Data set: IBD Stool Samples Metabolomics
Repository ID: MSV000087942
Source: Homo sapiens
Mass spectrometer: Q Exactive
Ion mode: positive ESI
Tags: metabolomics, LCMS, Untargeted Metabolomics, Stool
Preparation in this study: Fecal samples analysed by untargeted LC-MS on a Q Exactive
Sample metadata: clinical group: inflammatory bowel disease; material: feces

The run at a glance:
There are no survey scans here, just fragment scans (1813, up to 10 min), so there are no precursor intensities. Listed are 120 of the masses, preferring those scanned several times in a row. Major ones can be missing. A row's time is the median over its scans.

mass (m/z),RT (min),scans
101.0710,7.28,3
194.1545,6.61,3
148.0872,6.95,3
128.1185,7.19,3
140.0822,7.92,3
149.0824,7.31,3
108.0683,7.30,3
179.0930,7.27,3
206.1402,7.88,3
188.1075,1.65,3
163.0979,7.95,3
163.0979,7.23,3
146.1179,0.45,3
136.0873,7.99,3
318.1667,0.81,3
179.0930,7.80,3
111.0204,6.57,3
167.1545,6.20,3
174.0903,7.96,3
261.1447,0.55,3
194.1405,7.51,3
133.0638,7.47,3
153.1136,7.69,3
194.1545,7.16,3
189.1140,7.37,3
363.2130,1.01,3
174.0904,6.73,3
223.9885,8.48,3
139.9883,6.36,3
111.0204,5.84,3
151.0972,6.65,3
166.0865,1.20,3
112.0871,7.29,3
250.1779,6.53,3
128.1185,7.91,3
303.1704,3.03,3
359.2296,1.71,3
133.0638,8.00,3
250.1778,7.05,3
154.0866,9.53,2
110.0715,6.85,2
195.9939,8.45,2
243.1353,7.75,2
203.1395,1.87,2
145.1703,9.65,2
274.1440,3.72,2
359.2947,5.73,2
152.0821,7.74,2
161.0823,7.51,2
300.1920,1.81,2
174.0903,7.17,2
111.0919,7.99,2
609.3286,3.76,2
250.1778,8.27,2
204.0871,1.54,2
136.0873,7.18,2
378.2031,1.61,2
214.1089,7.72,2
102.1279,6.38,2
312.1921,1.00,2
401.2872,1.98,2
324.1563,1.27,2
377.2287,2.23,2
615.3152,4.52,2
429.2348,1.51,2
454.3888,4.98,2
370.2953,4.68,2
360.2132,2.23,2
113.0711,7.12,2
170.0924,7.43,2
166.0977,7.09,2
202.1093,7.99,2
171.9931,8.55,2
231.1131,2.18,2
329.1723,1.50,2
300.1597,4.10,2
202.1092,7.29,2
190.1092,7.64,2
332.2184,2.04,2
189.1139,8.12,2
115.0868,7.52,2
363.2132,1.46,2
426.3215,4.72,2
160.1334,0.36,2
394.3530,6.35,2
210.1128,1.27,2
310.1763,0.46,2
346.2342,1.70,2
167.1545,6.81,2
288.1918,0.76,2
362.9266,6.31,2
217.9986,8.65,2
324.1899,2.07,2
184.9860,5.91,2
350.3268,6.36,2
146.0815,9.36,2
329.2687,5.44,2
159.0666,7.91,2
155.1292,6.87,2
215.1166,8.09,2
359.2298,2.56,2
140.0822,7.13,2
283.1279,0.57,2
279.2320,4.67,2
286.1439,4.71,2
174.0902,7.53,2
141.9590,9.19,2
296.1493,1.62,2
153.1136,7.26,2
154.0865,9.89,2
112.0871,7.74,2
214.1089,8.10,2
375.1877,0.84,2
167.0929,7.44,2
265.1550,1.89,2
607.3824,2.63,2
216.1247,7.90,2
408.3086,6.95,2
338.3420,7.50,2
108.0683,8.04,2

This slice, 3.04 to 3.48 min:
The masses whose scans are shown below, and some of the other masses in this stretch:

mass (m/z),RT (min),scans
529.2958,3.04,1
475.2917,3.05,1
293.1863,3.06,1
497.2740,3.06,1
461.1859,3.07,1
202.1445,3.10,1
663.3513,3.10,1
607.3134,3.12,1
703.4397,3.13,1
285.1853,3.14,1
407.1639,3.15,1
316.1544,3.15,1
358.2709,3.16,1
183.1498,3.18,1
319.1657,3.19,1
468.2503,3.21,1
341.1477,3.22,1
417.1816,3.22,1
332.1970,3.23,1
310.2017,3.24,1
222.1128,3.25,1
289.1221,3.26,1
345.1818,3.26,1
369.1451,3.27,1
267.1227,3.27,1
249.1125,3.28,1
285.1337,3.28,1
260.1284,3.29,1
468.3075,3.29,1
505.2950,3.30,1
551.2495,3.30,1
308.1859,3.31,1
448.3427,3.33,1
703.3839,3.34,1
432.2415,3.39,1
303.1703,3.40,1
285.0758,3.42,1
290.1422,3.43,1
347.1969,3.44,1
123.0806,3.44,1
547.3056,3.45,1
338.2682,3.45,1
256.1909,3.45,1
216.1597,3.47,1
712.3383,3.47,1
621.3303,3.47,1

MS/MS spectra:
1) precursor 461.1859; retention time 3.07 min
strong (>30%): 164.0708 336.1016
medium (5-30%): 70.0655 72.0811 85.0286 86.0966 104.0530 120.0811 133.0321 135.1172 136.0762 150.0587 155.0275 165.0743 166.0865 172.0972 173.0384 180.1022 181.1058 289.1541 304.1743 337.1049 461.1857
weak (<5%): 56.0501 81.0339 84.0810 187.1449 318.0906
Tentative formulas, best first: C22H29N4O5S+ 0.68. If right, neutral C22H28N4O5S, [M+H]+. Under C22H29N4O5S+: fragment formulas: 336.1016 C15H18N3O4S+, 304.1743 C18H26NOS+, 180.1022 C10H14NO2+, 172.0972 C8H14NO3+, 166.0865 C9H12NO2+, 164.0708 C9H10NO2+, 155.0275 C6H7N2OS+, 150.0587 C5H12NO2S+, 136.0762 C8H10NO+, 135.1172 C10H15+, 133.0321 C5H9O2S+, 120.0811 C8H10N+, 104.0530 C4H10NS+, 86.0966 C5H12N+, 85.0286 C4H5O2+, 84.0810 C5H10N+, 72.0811 C4H10N+, 70.0655 C4H8N+.

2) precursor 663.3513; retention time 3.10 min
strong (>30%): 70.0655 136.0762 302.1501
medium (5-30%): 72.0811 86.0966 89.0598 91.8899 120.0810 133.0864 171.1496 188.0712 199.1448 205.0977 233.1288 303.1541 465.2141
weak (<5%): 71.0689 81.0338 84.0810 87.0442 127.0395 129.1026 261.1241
Ion C35H47N6O7+, likely [M+H]+ of C35H46N6O7; structure open. Class: Polypeptides.
Peak formulas, by exact mass:
70.0655 = C4H8N+
72.0811 = C4H10N+
84.0810 = C5H10N+
86.0966 = C5H12N+
120.0810 = C8H10N+
136.0762 = C8H10NO+
171.1496 = C9H19N2O+
188.0712 = C11H10NO2+
199.1448 = C10H19N2O2+
205.0977 = C11H13N2O2+
233.1288 = C13H17N2O2+
261.1241 = C14H17N2O3+
302.1501 = C16H20N3O3+
465.2141 = C25H29N4O5+
Candidates for C35H46N6O7 [M+H]+, with the chance of each:
Tynorphin, CC(C)C(N)C(=O)NC(C(=O)NC(Cc1ccc(O)cc1)C(=O)N1CCCC1C(=O)NC(Cc1c[nH]c2ccccc12)C(=O)O)C(C)C: 0.48
something else: 0.52

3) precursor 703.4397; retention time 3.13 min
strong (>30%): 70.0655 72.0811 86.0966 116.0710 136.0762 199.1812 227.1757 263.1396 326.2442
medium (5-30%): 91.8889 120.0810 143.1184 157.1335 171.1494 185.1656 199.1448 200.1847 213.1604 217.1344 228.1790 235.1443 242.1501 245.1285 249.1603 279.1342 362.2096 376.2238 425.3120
Ion C36H59N6O8+, likely [M+H]+ of C36H58N6O8; structure open. Class: Carboxylic acids and derivatives.
Peak formulas, by exact mass:
70.0655 = C4H8N+
72.0811 = C4H10N+
86.0966 = C5H12N+
116.0710 = C5H10NO2+
120.0810 = C8H10N+
136.0762 = C8H10NO+
143.1184 = C7H15N2O+
157.1335 = C8H17N2O+
171.1494 = C9H19N2O+
185.1656 = C10H21N2O+
199.1448 = C10H19N2O2+
199.1812 = C11H23N2O+
213.1604 = C11H21N2O2+
217.1344 = C13H17N2O+
227.1757 = C12H23N2O2+
235.1443 = C13H19N2O2+
242.1501 = C11H20N3O3+
245.1285 = C14H17N2O2+
249.1603 = C14H21N2O2+
263.1396 = C14H19N2O3+
279.1342 = C14H19N2O4+
326.2442 = C17H32N3O3+
376.2238 = C20H30N3O4+
Candidates for C36H58N6O8 [M+H]+, with the chance of each:
CC(C)CC(N)C(=O)NC(CC(C)C)C(=O)NC(C(=O)NC(C(=O)NC(Cc1ccc(O)cc1)C(=O)N1CCCC1C(=O)O)C(C)C)C(C)C (in silico): 0.14
something else: 0.86

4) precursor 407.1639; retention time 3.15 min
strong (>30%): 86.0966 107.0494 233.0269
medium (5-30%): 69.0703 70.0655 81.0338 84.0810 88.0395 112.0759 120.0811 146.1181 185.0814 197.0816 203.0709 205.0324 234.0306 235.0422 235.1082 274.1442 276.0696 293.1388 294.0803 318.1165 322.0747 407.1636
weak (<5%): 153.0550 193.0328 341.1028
Ion C20H27N2O5S+, likely [M+H]+ of C20H26N2O5S; structure open. Class: Carboxylic acids and derivatives.
Peak formulas, by exact mass:
69.0703 = C5H9+
70.0655 = C4H8N+
81.0338 = C5H5O+
84.0810 = C5H10N+
86.0966 = C5H12N+
88.0395 = C3H6NO2+
107.0494 = C7H7O+
112.0759 = C6H10NO+
120.0811 = C8H10N+
146.1181 = C7H16NO2+
153.0550 = C8H9O3+
185.0814 = C9H13O4+
193.0328 = C10H9O2S+
197.0816 = C10H13O4+
203.0709 = C12H11O3+
205.0324 = C11H9O2S+
233.0269 = C12H9O3S+
235.0422 = C12H11O3S+
235.1082 = C12H15N2O3+
274.1442 = C16H20NO3+
276.0696 = C14H14NO3S+
293.1388 = C16H21O5+
294.0803 = C14H16NO4S+
318.1165 = C17H20NO3S+ (loss of C3H7NO2)
322.0747 = C15H16NO5S+ (loss of C5H11N)
407.1636 = precursor

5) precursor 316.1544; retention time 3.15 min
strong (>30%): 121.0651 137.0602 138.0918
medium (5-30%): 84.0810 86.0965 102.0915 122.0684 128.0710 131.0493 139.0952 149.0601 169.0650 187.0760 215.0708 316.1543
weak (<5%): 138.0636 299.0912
Ion C18H22NO4+, likely [M+H]+ of C18H21NO4; structure open. Class: Phenols.
Peak formulas, by exact mass:
84.0810 = C5H10N+
86.0965 = C5H12N+
102.0915 = C5H12NO+
121.0651 = C8H9O+
128.0710 = C6H10NO2+
131.0493 = C9H7O+
137.0602 = C8H9O2+
138.0918 = C8H12NO+
149.0601 = C9H9O2+
169.0650 = C12H9O+
187.0760 = C12H11O2+
215.0708 = C13H11O3+
316.1543 = precursor
Candidates for C18H21NO4 [M+H]+, with the chance of each:
n-dihydroferuloyltyramine, COc1cc(CCC(=O)NCCc2ccc(O)cc2)ccc1O: 0.45
something else: 0.55

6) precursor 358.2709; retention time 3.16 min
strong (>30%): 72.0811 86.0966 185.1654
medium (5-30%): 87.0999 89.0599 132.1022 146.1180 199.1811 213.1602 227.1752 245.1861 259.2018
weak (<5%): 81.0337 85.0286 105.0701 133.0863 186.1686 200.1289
Ion C18H36N3O4+, likely [M+H]+ of C18H35N3O4; structure open. Class: Polypeptides.
Peak formulas, by exact mass:
72.0811 = C4H10N+
85.0286 = C4H5O2+
86.0966 = C5H12N+
132.1022 = C6H14NO2+
146.1180 = C7H16NO2+
185.1654 = C10H21N2O+
199.1811 = C11H23N2O+
213.1602 = C11H21N2O2+
227.1752 = C12H23N2O2+
245.1861 = C12H25N2O3+
259.2018 = C13H27N2O3+ (loss of C5H9NO)

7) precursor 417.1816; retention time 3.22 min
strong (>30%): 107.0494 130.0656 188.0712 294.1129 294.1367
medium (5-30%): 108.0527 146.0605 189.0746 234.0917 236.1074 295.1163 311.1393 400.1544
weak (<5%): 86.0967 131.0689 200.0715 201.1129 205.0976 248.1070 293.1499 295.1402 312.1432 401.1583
Ion C25H25N2O4+, likely [M+H]+ of C25H24N2O4; structure open.
Peak formulas, by exact mass:
107.0494 = C7H7O+
130.0656 = C9H8N+
146.0605 = C9H8NO+
188.0712 = C11H10NO2+
234.0917 = C16H12NO+
236.1074 = C16H14NO+
294.1129 = C18H16NO3+
294.1367 = C18H18N2O2+•
311.1393 = C18H19N2O3+
400.1544 = C25H22NO4+ (loss of NH3)

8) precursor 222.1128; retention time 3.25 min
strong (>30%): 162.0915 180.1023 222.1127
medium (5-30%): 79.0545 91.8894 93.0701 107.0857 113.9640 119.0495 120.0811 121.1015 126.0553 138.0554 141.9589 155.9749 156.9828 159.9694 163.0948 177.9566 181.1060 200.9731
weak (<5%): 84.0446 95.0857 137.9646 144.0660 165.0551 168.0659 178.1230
The ion is C12H16NO3+.
Peak formulas, by exact mass:
79.0545 = C6H7+
84.0446 = C4H6NO+
93.0701 = C7H9+
95.0857 = C7H11+
107.0857 = C8H11+
119.0495 = C8H7O+
120.0811 = C8H10N+
121.1015 = C9H13+
126.0553 = C6H8NO2+ (loss of C6H8O)
138.0554 = C7H8NO2+ (loss of C5H8O)
144.0660 = C6H10NO3+ (loss of C6H6)
162.0915 = C10H12NO+ (loss of C2H4O2)
165.0551 = C9H9O3+ (loss of C3H7N)
168.0659 = C8H10NO3+ (loss of C4H6)
178.1230 = C11H16NO+ (loss of CO2)
180.1023 = C10H14NO2+ (loss of C2H2O)
222.1127 = precursor

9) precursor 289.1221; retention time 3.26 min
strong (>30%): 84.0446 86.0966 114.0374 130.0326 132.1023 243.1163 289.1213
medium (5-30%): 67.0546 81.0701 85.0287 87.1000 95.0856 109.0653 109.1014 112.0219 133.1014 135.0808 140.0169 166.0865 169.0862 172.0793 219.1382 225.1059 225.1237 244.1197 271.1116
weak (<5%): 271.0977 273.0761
Ion C12H21N2O4S+, likely [M+H]+ of C12H20N2O4S; structure open. Class: Carboxylic acids and derivatives.
Peak formulas, by exact mass:
67.0546 = C5H7+
81.0701 = C6H9+
84.0446 = C4H6NO+
85.0287 = C4H5O2+
86.0966 = C5H12N+
95.0856 = C7H11+
109.0653 = C7H9O+
109.1014 = C8H13+
112.0219 = C5H6NS+
114.0374 = C5H8NS+
130.0326 = C5H8NOS+
132.1023 = C6H14NO2+
133.1014 = C10H13+
135.0808 = C9H11O+
140.0169 = C6H6NOS+
166.0865 = C9H12NO2+
169.0862 = C9H13O3+
172.0793 = C8H14NOS+
225.1059 = C11H17N2OS+ (loss of CH2O2 + H2O)
225.1237 = C11H17N2O3+ (loss of CH4OS)
243.1163 = C11H19N2O2S+ (loss of CH2O2)
271.1116 = C12H19N2O3S+ (loss of H2O)
289.1213 = precursor

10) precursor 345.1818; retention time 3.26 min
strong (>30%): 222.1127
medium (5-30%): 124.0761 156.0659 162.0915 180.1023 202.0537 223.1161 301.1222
Best ion formula, uncertain: C19H25N2O4+. Possibly formed in the source.
Peak formulas, by exact mass:
124.0761 = C7H10NO+
156.0659 = C7H10NO3+
162.0915 = C10H12NO+
180.1023 = C10H14NO2+
222.1127 = C12H16NO3+

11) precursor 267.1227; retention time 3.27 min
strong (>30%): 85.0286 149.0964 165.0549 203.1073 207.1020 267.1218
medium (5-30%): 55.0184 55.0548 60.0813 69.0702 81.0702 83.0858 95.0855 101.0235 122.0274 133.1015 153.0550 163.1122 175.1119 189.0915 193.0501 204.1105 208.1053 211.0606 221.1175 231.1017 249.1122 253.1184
Best ion formula, uncertain: C14H19O5+.
Peak formulas, by exact mass:
55.0184 = C3H3O+
55.0548 = C4H7+
69.0702 = C5H9+
81.0702 = C6H9+
83.0858 = C6H11+
85.0286 = C4H5O2+
95.0855 = C7H11+
101.0235 = C4H5O3+
133.1015 = C10H13+
149.0964 = C10H13O+
153.0550 = C8H9O3+
163.1122 = C11H15O+
165.0549 = C9H9O3+
175.1119 = C12H15O+ (loss of C2H4O4)
189.0915 = C12H13O2+ (loss of C2H6O3)
193.0501 = C10H9O4+ (loss of C4H10O)
203.1073 = C13H15O2+ (loss of CH2O2 + H2O)
207.1020 = C12H15O3+ (loss of C2H4O2)
211.0606 = C10H11O5+ (loss of C4H8)
221.1175 = C13H17O3+ (loss of CH2O2)
231.1017 = C14H15O3+ (loss of 2 H2O)
249.1122 = C14H17O4+ (loss of H2O)
267.1218 = precursor

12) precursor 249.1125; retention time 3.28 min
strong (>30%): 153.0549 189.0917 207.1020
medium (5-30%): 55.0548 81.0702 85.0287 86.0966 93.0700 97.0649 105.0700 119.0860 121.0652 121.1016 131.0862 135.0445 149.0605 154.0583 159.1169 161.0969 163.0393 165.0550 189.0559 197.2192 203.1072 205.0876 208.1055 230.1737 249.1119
Formula only (level 4): ion C14H17O4+; adduct uncertain.
Peak formulas, by exact mass:
55.0548 = C4H7+
81.0702 = C6H9+
85.0287 = C4H5O2+
93.0700 = C7H9+
97.0649 = C6H9O+
105.0700 = C8H9+
119.0860 = C9H11+
121.0652 = C8H9O+
121.1016 = C9H13+
131.0862 = C10H11+
135.0445 = C8H7O2+
149.0605 = C9H9O2+
153.0549 = C8H9O3+ (loss of C6H8O)
159.1169 = C12H15+ (loss of C2H2O4)
161.0969 = C11H13O+ (loss of C3H4O3)
163.0393 = C9H7O3+ (loss of C5H10O)
165.0550 = C9H9O3+ (loss of C5H8O)
189.0559 = C11H9O3+ (loss of C3H8O)
189.0917 = C12H13O2+ (loss of C2H4O2)
203.1072 = C13H15O2+ (loss of CH2O2)
207.1020 = C12H15O3+ (loss of C2H2O)
249.1119 = precursor

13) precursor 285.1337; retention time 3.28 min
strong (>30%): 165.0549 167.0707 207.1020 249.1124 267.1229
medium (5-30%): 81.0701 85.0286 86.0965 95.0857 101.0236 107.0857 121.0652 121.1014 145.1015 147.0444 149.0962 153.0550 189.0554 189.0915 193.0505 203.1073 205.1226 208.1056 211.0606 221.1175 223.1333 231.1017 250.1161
Ion C14H21O6+, likely [M+H]+ of C14H20O6; structure open.
Peak formulas, by exact mass:
81.0701 = C6H9+
85.0286 = C4H5O2+
95.0857 = C7H11+
101.0236 = C4H5O3+
107.0857 = C8H11+
121.0652 = C8H9O+
121.1014 = C9H13+
145.1015 = C11H13+
147.0444 = C9H7O2+
149.0962 = C10H13O+
153.0550 = C8H9O3+
165.0549 = C9H9O3+
167.0707 = C9H11O3+
189.0554 = C11H9O3+
189.0915 = C12H13O2+
203.1073 = C13H15O2+
205.1226 = C13H17O2+ (loss of CH4O4)
207.1020 = C12H15O3+ (loss of C2H6O3)
211.0606 = C10H11O5+ (loss of C4H10O)
221.1175 = C13H17O3+ (loss of CH2O2 + H2O)
223.1333 = C13H19O3+ (loss of CH2O3)
231.1017 = C14H15O3+ (loss of 3 H2O)
249.1124 = C14H17O4+ (loss of 2 H2O)
267.1229 = C14H19O5+ (loss of H2O)
Candidates for C14H20O6 [M+H]+, with the chance of each:
Cc1c(CCCC(C)O)oc(CCC(=O)O)c1C(=O)O: 0.21
something else: 0.79

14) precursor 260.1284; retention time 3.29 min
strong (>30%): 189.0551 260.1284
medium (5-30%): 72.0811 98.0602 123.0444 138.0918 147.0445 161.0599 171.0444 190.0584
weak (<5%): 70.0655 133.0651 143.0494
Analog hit: Piperyline | O=C(C=CC=Cc1ccc2c(c1)OCO2)N1CCCC1 | [M+H]+ | delta -12.0000 | -C. That gives C15H17NO3 ([M+H]+). The link is tentative.
Peak formulas, by exact mass:
98.0602 = C5H8NO+
123.0444 = C7H7O2+
133.0651 = C9H9O+
143.0494 = C10H7O+
147.0445 = C9H7O2+
161.0599 = C10H9O2+ (loss of C5H9NO)
171.0444 = C11H7O2+ (loss of C4H11NO)
189.0551 = C11H9O3+ (loss of C4H9N)
260.1284 = precursor

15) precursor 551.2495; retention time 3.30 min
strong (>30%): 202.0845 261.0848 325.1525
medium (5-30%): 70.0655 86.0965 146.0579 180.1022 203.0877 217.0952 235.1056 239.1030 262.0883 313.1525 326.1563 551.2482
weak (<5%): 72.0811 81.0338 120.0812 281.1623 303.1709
Low-mass fragments fit 86.0965 C5H12N+, 70.0655 C4H8N+.

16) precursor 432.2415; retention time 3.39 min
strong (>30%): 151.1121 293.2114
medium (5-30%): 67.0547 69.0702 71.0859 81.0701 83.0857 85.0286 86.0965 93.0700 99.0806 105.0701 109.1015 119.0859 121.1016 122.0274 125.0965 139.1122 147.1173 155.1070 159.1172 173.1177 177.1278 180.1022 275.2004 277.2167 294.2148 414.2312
Best ion formula, uncertain: C21H38NO6S+.
Peak formulas, by exact mass:
67.0547 = C5H7+
69.0702 = C5H9+
71.0859 = C5H11+
81.0701 = C6H9+
83.0857 = C6H11+
85.0286 = C4H5O2+
86.0965 = C5H12N+
93.0700 = C7H9+
99.0806 = C6H11O+
105.0701 = C8H9+
109.1015 = C8H13+
119.0859 = C9H11+
121.1016 = C9H13+
122.0274 = C3H8NO2S+
125.0965 = C8H13O+
139.1122 = C9H15O+
147.1173 = C11H15+
151.1121 = C10H15O+
155.1070 = C9H15O2+
159.1172 = C12H15+
173.1177 = C9H17O3+
177.1278 = C12H17O+
180.1022 = C10H14NO2+
275.2004 = C18H27O2+
277.2167 = C18H29O2+
293.2114 = C18H29O3+
414.2312 = C21H36NO5S+ (loss of H2O)

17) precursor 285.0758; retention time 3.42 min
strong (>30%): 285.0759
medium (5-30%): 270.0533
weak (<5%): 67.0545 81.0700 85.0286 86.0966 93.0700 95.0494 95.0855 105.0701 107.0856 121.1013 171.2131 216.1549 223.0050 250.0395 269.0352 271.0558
Formula only (level 4): C16H12O5, [M+H]+.
Peak formulas, by exact mass:
67.0545 = C5H7+
85.0286 = C4H5O2+
95.0494 = C6H7O+
105.0701 = C8H9+
270.0533 = C15H10O5+•
285.0759 = precursor

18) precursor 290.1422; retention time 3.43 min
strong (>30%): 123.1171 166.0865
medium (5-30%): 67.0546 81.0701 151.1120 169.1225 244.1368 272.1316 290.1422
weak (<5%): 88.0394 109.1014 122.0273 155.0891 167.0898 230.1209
Ion C13H24NO4S+, likely [M+H]+ of C13H23NO4S; structure open. Class: Carboxylic acids and derivatives.
Peak formulas, by exact mass:
67.0546 = C5H7+
81.0701 = C6H9+
123.1171 = C9H15+
151.1120 = C10H15O+
166.0865 = C9H12NO2+
169.1225 = C10H17O2+
244.1368 = C12H22NO2S+ (loss of CH2O2)
272.1316 = C13H22NO3S+ (loss of H2O)
290.1422 = precursor

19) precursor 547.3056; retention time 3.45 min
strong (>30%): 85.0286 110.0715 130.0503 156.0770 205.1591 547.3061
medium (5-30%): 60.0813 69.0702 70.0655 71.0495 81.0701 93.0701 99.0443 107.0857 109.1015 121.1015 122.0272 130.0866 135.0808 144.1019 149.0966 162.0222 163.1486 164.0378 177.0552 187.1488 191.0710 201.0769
Low-mass fragments fit 163.1486 C12H19+, 156.0770 C6H10N3O2+, 149.0966 C10H13O+, 144.1019 C7H14NO2+, 135.0808 C9H11O+, 130.0866 C6H12NO2+, 130.0503 C5H8NO3+, 121.1015 C9H13+, 110.0715 C5H8N3+, 109.1015 C8H13+, 107.0857 C8H11+, 99.0443 C5H7O2+, 93.0701 C7H9+, 85.0286 C4H5O2+, 81.0701 C6H9+, 71.0495 C4H7O+, 70.0655 C4H8N+, 69.0702 C5H9+, 60.0813 C3H10N+. Possible markers: 110.0715 (histidine immonium), 85.0286 (the acylcarnitine marker), 70.0655 (proline immonium).

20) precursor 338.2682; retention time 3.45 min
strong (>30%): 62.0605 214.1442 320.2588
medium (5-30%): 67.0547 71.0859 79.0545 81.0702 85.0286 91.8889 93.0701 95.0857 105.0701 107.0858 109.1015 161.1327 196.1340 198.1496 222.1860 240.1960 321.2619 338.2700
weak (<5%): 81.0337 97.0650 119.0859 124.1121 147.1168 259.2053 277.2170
The ion is C20H36NO3+.
Peak formulas, by exact mass:
62.0605 = C2H8NO+
67.0547 = C5H7+
71.0859 = C5H11+
79.0545 = C6H7+
81.0337 = C5H5O+
81.0702 = C6H9+
85.0286 = C4H5O2+
93.0701 = C7H9+
95.0857 = C7H11+
97.0650 = C6H9O+
105.0701 = C8H9+
107.0858 = C8H11+
109.1015 = C8H13+
119.0859 = C9H11+
124.1121 = C8H14N+
147.1168 = C11H15+
161.1327 = C12H17+
196.1340 = C11H18NO2+
198.1496 = C11H20NO2+
214.1442 = C11H20NO3+
222.1860 = C14H24NO+
240.1960 = C14H26NO2+ (loss of C6H10O)
259.2053 = C18H27O+
277.2170 = C18H29O2+ (loss of C2H7NO)
320.2588 = C20H34NO2+ (loss of H2O)
338.2700 = precursor

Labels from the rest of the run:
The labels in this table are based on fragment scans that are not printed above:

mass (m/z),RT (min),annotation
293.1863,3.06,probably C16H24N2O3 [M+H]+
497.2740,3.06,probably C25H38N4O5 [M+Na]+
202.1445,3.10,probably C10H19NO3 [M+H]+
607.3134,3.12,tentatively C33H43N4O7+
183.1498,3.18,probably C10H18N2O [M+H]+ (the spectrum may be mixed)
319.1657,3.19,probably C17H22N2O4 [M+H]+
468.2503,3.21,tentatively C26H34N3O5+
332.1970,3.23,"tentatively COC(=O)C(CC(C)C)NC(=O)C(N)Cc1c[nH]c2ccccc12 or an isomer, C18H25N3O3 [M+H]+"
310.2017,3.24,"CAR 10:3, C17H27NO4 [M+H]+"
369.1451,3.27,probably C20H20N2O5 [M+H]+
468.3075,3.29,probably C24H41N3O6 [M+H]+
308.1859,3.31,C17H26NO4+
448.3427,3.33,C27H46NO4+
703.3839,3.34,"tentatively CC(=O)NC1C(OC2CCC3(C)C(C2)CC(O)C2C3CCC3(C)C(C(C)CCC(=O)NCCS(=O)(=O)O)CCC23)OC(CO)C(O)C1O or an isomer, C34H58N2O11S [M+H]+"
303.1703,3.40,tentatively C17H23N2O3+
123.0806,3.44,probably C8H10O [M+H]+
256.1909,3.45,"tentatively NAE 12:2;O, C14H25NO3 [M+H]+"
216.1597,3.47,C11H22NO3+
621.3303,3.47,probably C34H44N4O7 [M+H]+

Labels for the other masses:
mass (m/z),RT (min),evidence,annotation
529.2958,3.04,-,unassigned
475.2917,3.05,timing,probably [M+H]+ of the molecule that gives 497.2740 (C25H38N4O5)
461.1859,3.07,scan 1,unassigned
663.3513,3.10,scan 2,probably C35H46N6O7 [M+H]+
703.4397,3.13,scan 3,probably C36H58N6O8 [M+H]+
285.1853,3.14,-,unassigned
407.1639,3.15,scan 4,probably C20H26N2O5S [M+H]+
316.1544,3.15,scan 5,probably C18H21NO4 [M+H]+
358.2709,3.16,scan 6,probably C18H35N3O4 [M+H]+
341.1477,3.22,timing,probably [M+Na]+ of the molecule that gives 319.1657 (C17H22N2O4)
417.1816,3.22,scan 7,probably C25H24N2O4 [M+H]+
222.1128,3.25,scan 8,C12H16NO3+
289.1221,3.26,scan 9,probably C12H20N2O4S [M+H]+
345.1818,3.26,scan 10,tentatively C19H25N2O4+
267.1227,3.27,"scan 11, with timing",probably [M+H-H2O]+ of the molecule that gives 285.1337 (C14H20O6)
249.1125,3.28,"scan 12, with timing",probably [M+H-2H2O]+ of the molecule that gives 285.1337 (C14H20O6)
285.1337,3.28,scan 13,probably C14H20O6 [M+H]+
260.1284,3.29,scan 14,probably C15H17NO3 [M+H]+
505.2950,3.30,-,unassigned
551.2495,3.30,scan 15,unassigned
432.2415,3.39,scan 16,tentatively C21H38NO6S+
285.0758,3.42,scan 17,probably C16H12O5 [M+H]+
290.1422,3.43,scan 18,probably C13H23NO4S [M+H]+
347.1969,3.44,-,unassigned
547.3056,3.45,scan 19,unassigned
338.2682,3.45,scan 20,C20H36NO3+
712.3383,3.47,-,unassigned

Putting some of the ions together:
- At 3.06 min, 2 masses probably come from one molecule, C25H38N4O5: 497.2740 [M+Na]+ and 475.2917 [M+H]+.
- At 3.19 min, 2 masses probably come from one molecule, C17H22N2O4: 319.1657 [M+H]+ and 341.1477 [M+Na]+.
- At 3.28 min, 3 masses probably come from one molecule, C14H20O6: 285.1337 [M+H]+, 267.1227 [M+H-H2O]+ and 249.1125 [M+H-2H2O]+.